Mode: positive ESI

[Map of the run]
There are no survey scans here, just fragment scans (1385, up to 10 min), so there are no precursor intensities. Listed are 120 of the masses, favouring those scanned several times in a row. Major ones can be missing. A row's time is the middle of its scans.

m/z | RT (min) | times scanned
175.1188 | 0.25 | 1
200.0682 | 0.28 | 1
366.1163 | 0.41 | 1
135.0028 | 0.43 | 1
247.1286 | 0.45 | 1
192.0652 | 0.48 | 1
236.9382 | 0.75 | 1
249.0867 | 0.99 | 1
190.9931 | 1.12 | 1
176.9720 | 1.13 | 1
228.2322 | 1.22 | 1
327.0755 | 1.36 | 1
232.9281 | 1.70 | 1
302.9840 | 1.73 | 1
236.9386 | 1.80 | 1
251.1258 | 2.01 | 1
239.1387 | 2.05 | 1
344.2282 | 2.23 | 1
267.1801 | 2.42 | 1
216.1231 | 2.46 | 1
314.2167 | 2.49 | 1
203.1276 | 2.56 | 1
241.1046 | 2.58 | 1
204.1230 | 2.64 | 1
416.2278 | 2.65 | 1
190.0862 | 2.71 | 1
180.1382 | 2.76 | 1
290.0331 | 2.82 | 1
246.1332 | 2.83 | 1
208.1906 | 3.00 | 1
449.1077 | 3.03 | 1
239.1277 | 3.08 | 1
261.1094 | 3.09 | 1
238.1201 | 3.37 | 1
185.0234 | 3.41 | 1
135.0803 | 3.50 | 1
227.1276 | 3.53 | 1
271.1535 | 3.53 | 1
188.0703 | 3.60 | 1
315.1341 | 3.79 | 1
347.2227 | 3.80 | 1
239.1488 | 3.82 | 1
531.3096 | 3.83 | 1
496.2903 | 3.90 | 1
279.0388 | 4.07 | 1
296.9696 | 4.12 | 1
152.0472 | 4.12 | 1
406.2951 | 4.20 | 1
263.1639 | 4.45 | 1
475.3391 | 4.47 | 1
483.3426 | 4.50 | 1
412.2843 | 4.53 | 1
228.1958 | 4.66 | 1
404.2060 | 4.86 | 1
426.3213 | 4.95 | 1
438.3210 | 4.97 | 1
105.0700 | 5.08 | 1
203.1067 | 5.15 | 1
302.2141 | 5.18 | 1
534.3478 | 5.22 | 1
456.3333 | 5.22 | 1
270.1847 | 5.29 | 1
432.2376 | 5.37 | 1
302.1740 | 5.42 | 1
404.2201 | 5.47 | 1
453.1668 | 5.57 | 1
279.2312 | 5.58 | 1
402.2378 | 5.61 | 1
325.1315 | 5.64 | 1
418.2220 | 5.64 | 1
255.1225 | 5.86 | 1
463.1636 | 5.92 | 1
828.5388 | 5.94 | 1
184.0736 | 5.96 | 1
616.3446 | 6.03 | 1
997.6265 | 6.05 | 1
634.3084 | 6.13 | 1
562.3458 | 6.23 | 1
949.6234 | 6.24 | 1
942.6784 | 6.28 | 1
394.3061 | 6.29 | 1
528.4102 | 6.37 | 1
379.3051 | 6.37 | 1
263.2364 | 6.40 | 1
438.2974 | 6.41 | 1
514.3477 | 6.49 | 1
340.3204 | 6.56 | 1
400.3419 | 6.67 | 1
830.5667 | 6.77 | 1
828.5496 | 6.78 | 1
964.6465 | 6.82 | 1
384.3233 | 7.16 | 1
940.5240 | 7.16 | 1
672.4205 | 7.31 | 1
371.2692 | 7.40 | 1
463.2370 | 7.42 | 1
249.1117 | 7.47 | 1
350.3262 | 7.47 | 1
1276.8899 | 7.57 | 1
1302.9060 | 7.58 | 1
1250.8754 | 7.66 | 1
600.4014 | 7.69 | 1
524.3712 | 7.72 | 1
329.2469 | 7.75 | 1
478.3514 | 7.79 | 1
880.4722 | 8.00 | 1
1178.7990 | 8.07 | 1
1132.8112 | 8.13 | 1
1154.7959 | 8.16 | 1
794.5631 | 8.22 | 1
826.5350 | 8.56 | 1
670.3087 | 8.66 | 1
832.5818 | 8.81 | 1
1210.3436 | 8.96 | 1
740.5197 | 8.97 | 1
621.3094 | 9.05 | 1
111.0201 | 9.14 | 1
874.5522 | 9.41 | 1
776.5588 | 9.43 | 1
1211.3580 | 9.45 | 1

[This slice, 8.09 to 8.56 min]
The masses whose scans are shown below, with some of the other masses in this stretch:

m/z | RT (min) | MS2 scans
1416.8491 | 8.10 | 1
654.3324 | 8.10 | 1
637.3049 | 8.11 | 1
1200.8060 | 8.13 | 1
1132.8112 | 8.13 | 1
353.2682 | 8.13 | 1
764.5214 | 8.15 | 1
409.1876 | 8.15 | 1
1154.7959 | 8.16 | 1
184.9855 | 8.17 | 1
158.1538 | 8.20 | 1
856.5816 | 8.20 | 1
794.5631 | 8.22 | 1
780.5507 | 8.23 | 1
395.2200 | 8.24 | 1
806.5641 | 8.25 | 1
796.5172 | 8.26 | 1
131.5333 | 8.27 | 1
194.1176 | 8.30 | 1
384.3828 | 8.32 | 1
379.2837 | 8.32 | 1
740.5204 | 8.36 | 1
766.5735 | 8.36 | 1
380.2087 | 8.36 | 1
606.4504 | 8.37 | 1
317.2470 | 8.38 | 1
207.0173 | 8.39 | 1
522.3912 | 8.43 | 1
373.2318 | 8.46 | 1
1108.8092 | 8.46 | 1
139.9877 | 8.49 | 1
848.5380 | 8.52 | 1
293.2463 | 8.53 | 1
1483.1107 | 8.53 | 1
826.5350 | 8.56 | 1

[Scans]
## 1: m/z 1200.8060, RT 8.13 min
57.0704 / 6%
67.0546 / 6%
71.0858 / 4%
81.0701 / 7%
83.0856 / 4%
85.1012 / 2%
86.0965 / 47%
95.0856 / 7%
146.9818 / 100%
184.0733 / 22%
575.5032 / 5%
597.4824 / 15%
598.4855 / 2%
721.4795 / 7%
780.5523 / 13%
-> By mass alone: 95.0856 C7H11+, 86.0965 C5H12N+, 81.0701 C6H9+, 67.0546 C5H7+, 57.0704 C4H9+. No confident formula. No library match.

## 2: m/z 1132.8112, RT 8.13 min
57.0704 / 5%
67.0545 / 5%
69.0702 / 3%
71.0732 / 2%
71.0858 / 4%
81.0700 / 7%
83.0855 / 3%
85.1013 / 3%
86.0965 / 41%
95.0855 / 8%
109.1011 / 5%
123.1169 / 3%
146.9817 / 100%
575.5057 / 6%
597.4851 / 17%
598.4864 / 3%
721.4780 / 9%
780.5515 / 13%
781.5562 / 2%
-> By mass alone: 95.0855 C7H11+, 86.0965 C5H12N+, 81.0700 C6H9+, 67.0545 C5H7+, 57.0704 C4H9+. No confident formula. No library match.

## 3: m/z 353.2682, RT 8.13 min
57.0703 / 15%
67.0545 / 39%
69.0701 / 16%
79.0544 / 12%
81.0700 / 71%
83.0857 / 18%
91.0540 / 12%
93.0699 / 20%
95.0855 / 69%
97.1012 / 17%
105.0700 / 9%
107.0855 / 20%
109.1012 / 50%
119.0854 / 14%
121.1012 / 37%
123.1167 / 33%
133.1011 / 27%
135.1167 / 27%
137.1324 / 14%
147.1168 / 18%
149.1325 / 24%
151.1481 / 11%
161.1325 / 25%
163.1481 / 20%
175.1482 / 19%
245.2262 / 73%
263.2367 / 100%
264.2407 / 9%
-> Tentatively the lipid FA 18:2 ester of lactic acid (C21H36O4, [M+H]+). (p = 0.66).
Peak assignments:
  263.2367 C18H31O+ (C3H6O3 lost)
  245.2262 C18H29+
  175.1482 C13H19+
  163.1481 C12H19+
  161.1325 C12H17+
  151.1481 C11H19+
  149.1325 C11H17+
  147.1168 C11H15+
  137.1324 C10H17+
  135.1167 C10H15+
  133.1011 C10H13+
  123.1167 C9H15+
  121.1012 C9H13+
  119.0854 C9H11+
  109.1012 C8H13+
  107.0855 C8H11+
  105.0700 C8H9+
  97.1012 C7H13+
  95.0855 C7H11+
  93.0699 C7H9+
  91.0540 C7H7+
  83.0857 C6H11+
  81.0700 C6H9+
  79.0544 C6H7+
  69.0701 C5H9+
  67.0545 C5H7+
  57.0703 C4H9+

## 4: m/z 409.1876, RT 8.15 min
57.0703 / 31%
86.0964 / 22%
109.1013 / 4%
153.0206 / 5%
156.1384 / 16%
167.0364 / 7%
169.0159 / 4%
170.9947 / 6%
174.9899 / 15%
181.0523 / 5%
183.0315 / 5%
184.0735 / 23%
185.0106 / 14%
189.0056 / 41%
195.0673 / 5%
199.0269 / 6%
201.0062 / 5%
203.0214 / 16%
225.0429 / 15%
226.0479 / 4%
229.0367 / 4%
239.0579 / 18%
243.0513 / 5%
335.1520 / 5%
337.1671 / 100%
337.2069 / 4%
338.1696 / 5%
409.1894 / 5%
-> By mass alone: 156.1384 C9H18NO+, 86.0964 C5H12N+, 57.0703 C4H9+. No confident formula. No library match.

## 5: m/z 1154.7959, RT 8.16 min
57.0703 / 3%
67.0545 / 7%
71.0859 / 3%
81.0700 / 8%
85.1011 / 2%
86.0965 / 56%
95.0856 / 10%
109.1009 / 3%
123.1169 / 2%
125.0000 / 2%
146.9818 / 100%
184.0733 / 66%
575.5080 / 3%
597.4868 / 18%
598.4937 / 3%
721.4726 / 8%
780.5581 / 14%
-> By mass alone: 95.0856 C7H11+, 86.0965 C5H12N+, 81.0700 C6H9+, 67.0545 C5H7+. No confident formula. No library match.

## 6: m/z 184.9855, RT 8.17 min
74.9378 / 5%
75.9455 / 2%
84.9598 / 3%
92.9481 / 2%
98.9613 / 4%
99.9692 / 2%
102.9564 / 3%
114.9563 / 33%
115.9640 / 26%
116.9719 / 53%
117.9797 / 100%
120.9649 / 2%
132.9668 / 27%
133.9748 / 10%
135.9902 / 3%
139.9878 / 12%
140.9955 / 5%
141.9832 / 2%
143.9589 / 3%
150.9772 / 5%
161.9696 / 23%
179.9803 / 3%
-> Likely inorganic or metal-containing ion. (p = 0.80)

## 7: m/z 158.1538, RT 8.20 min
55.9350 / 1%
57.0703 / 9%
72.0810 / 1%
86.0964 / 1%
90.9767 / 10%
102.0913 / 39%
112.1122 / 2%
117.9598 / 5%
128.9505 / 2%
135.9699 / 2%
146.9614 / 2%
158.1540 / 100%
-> C9H20NO+; most likely C9H19NO as [M+H]+. No structure assigned. (p = 0.88).
Peak assignments:
  158.1540 C9H20NO+ (precursor)
  112.1122 C7H14N+ (C2H6O lost)
  102.0913 C5H12NO+ (C4H8 lost)
  57.0703 C4H9+

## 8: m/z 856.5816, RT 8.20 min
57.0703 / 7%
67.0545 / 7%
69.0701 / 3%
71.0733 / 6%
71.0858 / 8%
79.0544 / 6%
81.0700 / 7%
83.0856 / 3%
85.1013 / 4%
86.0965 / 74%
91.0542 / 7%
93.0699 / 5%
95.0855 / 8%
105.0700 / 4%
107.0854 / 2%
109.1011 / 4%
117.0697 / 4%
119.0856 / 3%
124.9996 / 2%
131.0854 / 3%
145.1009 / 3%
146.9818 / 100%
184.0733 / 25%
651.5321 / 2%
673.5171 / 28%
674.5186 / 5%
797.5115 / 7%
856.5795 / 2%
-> Probably PC 40:6, C48H84NO8P, as [M+Na]+. (p = 0.82).
Peak assignments:
  856.5795 C48H84NNaO8P+ (precursor)
  797.5115 C45H75NaO8P+ (C3H9N lost)
  146.9818 C2H5NaO4P+
  95.0855 C7H11+
  93.0699 C7H9+
  91.0542 C7H7+
  86.0965 C5H12N+
  85.1013 C6H13+
  81.0700 C6H9+
  79.0544 C6H7+
  71.0858 C5H11+
  67.0545 C5H7+
  57.0703 C4H9+

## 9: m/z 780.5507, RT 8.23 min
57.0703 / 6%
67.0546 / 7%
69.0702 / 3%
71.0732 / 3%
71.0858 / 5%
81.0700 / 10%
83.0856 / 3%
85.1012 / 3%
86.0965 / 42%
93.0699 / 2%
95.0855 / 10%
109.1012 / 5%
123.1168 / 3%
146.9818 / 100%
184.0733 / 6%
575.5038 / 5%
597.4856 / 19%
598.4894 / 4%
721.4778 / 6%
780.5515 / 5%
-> C42H80NNaO8P+; most likely C42H80NO8P as [M+Na]+. No structure assigned. (p = 0.89). Class: Glycerophospholipids.
Peak assignments:
  780.5515 C42H80NNaO8P+ (precursor)
  721.4778 C39H71NaO8P+ (C3H9N lost)
  575.5038 C37H67O4+
  146.9818 C2H5NaO4P+
  109.1012 C8H13+
  95.0855 C7H11+
  86.0965 C5H12N+
  81.0700 C6H9+
  71.0858 C5H11+
  67.0546 C5H7+
  57.0703 C4H9+

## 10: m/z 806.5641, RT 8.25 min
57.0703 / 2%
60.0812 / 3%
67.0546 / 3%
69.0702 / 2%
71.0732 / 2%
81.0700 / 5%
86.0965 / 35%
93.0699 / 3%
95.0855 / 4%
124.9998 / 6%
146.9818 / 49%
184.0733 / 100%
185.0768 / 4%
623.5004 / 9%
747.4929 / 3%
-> Best ion formula, uncertain: C44H82NNaO8P+. (p = 0.60). Class: Glycerophospholipids.
Peak assignments:
  146.9818 C2H5NaO4P+
  95.0855 C7H11+
  86.0965 C5H12N+
  81.0700 C6H9+

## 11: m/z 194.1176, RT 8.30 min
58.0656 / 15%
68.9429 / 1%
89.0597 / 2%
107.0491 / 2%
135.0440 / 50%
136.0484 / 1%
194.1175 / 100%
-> Tentatively (4-carboxyphenyl)methyl-trimethylazanium, C[N+](C)(C)Cc1ccc(C(=O)O)cc1 (C11H16NO2, [M]+). (p = 0.58).
Chance of each structure for C11H16NO2 [M]+:
  (4-carboxyphenyl)methyl-trimethylazanium, C[N+](C)(C)Cc1ccc(C(=O)O)cc1 0.58
  (3-carboxyphenyl)methyl-trimethylazanium, C[N+](C)(C)Cc1cccc(C(=O)O)c1 0.06
  none of these 0.36
Peak assignments:
  194.1175 C11H16NO2+ (precursor)
  135.0440 C8H7O2+ (C3H9N lost)
  58.0656 C3H8N+

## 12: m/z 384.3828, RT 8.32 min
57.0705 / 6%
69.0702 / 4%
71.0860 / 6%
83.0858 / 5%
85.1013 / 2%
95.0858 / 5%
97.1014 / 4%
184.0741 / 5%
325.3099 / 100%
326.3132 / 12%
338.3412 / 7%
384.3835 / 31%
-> C24H50NO2+; most likely C24H50NO2 as [M]+. No structure assigned. (p = 0.81). Class: Organonitrogen compounds.
Chance of each structure for C24H50NO2 [M]+:
  CCCCCCCCCCCCCCCCCCC(=O)OCC[N+](C)(C)C (in silico) 0.20
  trimethyl(3-octadecanoyloxypropyl)azanium, CCCCCCCCCCCCCCCCCC(=O)OCCC[N+](C)(C)C 0.07
  none of these 0.73
Peak assignments:
  384.3835 C24H50NO2+ (precursor)
  338.3412 C22H44NO+ (C2H6O lost)
  325.3099 C21H41O2+ (C3H9N lost)
  95.0858 C7H11+
  83.0858 C6H11+
  71.0860 C5H11+
  57.0705 C4H9+

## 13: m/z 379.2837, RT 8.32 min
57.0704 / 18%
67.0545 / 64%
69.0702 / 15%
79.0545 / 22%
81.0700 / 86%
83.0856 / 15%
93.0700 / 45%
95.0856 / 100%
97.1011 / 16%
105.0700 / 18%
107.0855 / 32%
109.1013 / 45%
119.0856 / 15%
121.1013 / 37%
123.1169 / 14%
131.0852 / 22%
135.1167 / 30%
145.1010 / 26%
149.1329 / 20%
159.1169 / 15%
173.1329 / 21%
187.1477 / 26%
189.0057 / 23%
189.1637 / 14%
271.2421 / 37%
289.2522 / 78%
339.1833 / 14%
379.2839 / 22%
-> Best ion formula, uncertain: C23H39O4+.
Peak assignments:
  379.2839 C23H39O4+ (precursor)
  289.2522 C20H33O+ (C3H6O3 lost)
  271.2421 C20H31+
  189.1637 C14H21+
  187.1477 C14H19+
  173.1329 C13H17+
  159.1169 C12H15+
  149.1329 C11H17+
  145.1010 C11H13+
  135.1167 C10H15+
  131.0852 C10H11+
  123.1169 C9H15+
  121.1013 C9H13+
  119.0856 C9H11+
  109.1013 C8H13+
  107.0855 C8H11+
  105.0700 C8H9+
  97.1011 C7H13+
  95.0856 C7H11+
  93.0700 C7H9+
  83.0856 C6H11+
  81.0700 C6H9+
  79.0545 C6H7+
  69.0702 C5H9+
  67.0545 C5H7+
  57.0704 C4H9+

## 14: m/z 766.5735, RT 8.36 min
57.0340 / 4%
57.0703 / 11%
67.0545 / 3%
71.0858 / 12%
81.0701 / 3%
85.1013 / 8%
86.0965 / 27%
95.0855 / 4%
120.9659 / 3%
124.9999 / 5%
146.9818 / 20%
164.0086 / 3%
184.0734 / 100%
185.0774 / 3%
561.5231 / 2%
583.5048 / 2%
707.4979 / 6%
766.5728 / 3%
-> Best ion formula, uncertain: C44H81NO7P+. (p = 0.79). Class: Glycerophospholipids.
Peak assignments:
  766.5728 C44H81NO7P+ (precursor)
  707.4979 C41H72O7P+ (C3H9N lost)
  184.0734 C5H15NO4P+
  124.9999 C2H6O4P+
  86.0965 C5H12N+
  85.1013 C6H13+
  71.0858 C5H11+
  57.0703 C4H9+

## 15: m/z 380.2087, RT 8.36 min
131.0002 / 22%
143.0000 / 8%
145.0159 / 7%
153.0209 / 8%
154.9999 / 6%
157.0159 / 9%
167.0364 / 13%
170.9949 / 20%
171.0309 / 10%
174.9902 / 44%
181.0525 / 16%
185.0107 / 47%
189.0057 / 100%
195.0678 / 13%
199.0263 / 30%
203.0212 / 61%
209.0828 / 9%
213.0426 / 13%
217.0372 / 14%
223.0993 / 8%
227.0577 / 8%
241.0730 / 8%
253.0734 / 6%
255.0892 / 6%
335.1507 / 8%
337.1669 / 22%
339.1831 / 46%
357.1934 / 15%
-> Likely metal adduct ion. (p = 0.87)

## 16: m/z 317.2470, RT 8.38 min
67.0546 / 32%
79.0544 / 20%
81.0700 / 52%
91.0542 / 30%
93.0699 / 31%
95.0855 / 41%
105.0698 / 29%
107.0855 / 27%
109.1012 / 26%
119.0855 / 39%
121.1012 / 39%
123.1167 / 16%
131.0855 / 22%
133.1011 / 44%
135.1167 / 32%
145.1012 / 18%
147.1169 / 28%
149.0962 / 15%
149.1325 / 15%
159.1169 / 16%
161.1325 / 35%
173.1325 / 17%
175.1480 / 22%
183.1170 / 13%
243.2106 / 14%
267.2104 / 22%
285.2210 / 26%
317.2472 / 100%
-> Tentatively the lipid FA 20:5 methyl ester (C21H32O2, [M+H]+). (p = 0.58).
Peak assignments:
  317.2472 C21H33O2+ (precursor)
  285.2210 C20H29O+ (CH4O lost)
  267.2104 C20H27+
  243.2106 C18H27+ (C3H6O2 lost)
  175.1480 C13H19+
  173.1325 C13H17+
  161.1325 C12H17+
  159.1169 C12H15+
  149.1325 C11H17+
  149.0962 C10H13O+
  147.1169 C11H15+
  145.1012 C11H13+
  135.1167 C10H15+
  133.1011 C10H13+
  131.0855 C10H11+
  123.1167 C9H15+
  121.1012 C9H13+
  119.0855 C9H11+
  109.1012 C8H13+
  107.0855 C8H11+
  105.0698 C8H9+
  95.0855 C7H11+
  93.0699 C7H9+
  91.0542 C7H7+
  81.0700 C6H9+
  79.0544 C6H7+
  67.0546 C5H7+

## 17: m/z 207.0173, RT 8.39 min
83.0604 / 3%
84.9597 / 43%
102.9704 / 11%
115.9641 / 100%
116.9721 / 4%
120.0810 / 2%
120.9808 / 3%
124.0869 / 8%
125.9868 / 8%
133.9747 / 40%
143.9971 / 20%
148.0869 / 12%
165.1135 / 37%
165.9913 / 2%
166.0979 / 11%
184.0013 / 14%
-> Likely inorganic or metal-containing ion. A better scan would help confirm this. (p = 0.78)

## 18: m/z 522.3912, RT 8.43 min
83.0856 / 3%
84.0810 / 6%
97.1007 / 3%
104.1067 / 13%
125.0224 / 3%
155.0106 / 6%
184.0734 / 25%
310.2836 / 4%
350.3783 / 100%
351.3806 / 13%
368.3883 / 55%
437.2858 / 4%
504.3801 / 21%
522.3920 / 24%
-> Tentatively the lipid LPE O-22:1 (C27H56NO6P, [M+H]+). (p = 0.88).
Peak assignments:
  522.3920 C27H57NO6P+ (precursor)
  504.3801 C27H55NO5P+ (H2O lost)
  368.3883 C24H50NO+
  350.3783 C24H48N+
  184.0734 C5H15NO4P+
  155.0106 C3H8O5P+
  104.1067 C5H14NO+
  84.0810 C5H10N+

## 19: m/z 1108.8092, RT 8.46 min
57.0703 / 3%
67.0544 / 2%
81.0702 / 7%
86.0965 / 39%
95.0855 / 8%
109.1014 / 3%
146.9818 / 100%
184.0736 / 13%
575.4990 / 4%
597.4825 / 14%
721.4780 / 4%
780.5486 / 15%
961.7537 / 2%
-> By mass alone: 95.0855 C7H11+, 86.0965 C5H12N+, 81.0702 C6H9+. No confident formula. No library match.

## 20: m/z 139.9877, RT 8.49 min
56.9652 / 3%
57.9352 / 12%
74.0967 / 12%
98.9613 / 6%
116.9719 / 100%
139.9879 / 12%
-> Likely inorganic or metal-containing ion. A better scan would help confirm this. (p = 0.78)

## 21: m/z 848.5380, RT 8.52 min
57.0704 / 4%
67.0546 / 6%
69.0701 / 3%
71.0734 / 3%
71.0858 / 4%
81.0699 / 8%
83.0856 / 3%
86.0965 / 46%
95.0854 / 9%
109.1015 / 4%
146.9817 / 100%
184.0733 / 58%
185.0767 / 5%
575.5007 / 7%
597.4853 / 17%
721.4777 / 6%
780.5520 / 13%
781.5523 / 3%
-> Best ion formula, uncertain: C45H80NNaO10P+. Another ion of the same compound would help confirm this. (p = 0.70).
Peak assignments:
  575.5007 C35H68NaO4+
  146.9817 C2H5NaO4P+
  95.0854 C7H11+
  86.0965 C5H12N+
  81.0699 C6H9+
  67.0546 C5H7+
  57.0704 C4H9+

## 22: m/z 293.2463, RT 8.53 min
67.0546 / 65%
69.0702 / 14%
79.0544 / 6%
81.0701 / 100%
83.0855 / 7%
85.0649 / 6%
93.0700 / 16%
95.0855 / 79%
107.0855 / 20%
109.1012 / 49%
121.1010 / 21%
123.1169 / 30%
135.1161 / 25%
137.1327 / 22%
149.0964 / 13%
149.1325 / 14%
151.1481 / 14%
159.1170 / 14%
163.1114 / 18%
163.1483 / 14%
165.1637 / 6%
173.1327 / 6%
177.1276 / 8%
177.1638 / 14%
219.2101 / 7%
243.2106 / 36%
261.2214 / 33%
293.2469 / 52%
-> Tentatively the lipid FA 18:3 methyl ester (C19H32O2, [M+H]+). (p = 0.83).
Peak assignments:
  293.2469 C19H33O2+ (precursor)
  261.2214 C18H29O+ (CH4O lost)
  243.2106 C18H27+
  219.2101 C16H27+ (C3H6O2 lost)
  177.1638 C13H21+
  177.1276 C12H17O+
  165.1637 C12H21+
  163.1483 C12H19+
  163.1114 C11H15O+
  159.1170 C12H15+
  151.1481 C11H19+
  149.1325 C11H17+
  149.0964 C10H13O+
  137.1327 C10H17+
  135.1161 C10H15+
  123.1169 C9H15+
  121.1010 C9H13+
  109.1012 C8H13+
  107.0855 C8H11+
  95.0855 C7H11+
  93.0700 C7H9+
  85.0649 C5H9O+
  83.0855 C6H11+
  81.0701 C6H9+
  79.0544 C6H7+
  69.0702 C5H9+
  67.0546 C5H7+

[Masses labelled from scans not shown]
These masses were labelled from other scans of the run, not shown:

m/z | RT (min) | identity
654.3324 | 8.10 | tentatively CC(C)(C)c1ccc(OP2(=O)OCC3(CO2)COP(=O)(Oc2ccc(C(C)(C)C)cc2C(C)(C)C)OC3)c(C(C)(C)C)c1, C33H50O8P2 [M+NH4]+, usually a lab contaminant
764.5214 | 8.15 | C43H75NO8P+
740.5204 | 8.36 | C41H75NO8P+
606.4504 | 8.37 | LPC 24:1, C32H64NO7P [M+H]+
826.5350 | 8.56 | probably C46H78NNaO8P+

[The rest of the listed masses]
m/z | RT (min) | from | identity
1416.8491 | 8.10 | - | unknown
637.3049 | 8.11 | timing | probably [M+H]+ of the molecule that gives 654.3324 (C33H50O8P2), usually a lab contaminant
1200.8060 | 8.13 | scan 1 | unknown
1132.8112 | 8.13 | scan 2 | unknown
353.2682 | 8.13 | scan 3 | tentatively FA 18:2 ester of lactic acid, C21H36O4 [M+H]+
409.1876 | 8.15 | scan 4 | unknown
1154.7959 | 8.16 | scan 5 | unknown
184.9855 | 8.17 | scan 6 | probably an inorganic or metal-containing ion
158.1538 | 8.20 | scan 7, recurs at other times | probably C9H19NO [M+H]+ (perhaps background, or a peak's tail)
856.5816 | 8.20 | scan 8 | likely PC 40:6, C48H84NO8P [M+Na]+
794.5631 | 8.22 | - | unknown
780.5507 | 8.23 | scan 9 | probably C42H80NO8P [M+Na]+
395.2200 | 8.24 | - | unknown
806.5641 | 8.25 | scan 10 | tentatively C44H82NNaO8P+
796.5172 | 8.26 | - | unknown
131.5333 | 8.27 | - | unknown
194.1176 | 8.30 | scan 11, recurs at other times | tentatively (4-carboxyphenyl)methyl-trimethylazanium, C11H16NO2 [M]+, usually a lab contaminant (perhaps background, or a peak's tail)
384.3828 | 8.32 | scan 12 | probably C24H50NO2 [M]+
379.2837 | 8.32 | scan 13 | tentatively C23H39O4+
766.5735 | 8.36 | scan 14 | tentatively C44H81NO7P+
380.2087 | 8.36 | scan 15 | probably a metal adduct ion
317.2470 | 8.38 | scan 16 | tentatively FA 20:5 methyl ester, C21H32O2 [M+H]+
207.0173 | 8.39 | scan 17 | probably an inorganic or metal-containing ion
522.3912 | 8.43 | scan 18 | tentatively LPE O-22:1, C27H56NO6P [M+H]+
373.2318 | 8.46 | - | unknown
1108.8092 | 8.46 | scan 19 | unknown
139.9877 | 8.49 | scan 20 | probably an inorganic or metal-containing ion
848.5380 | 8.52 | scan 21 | tentatively C45H80NNaO10P+
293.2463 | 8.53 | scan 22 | tentatively FA 18:3 methyl ester, C19H32O2 [M+H]+
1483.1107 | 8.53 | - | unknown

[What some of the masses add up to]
- At 8.10 min, 2 masses probably come from one molecule, tentatively CC(C)(C)c1ccc(OP2(=O)OCC3(CO2)COP(=O)(Oc2ccc(C(C)(C)C)cc2C(C)(C)C)OC3)c(C(C)(C)C)c1 (C33H50O8P2), usually a lab contaminant: 654.3324 [M+NH4]+ and 637.3049 [M+H]+.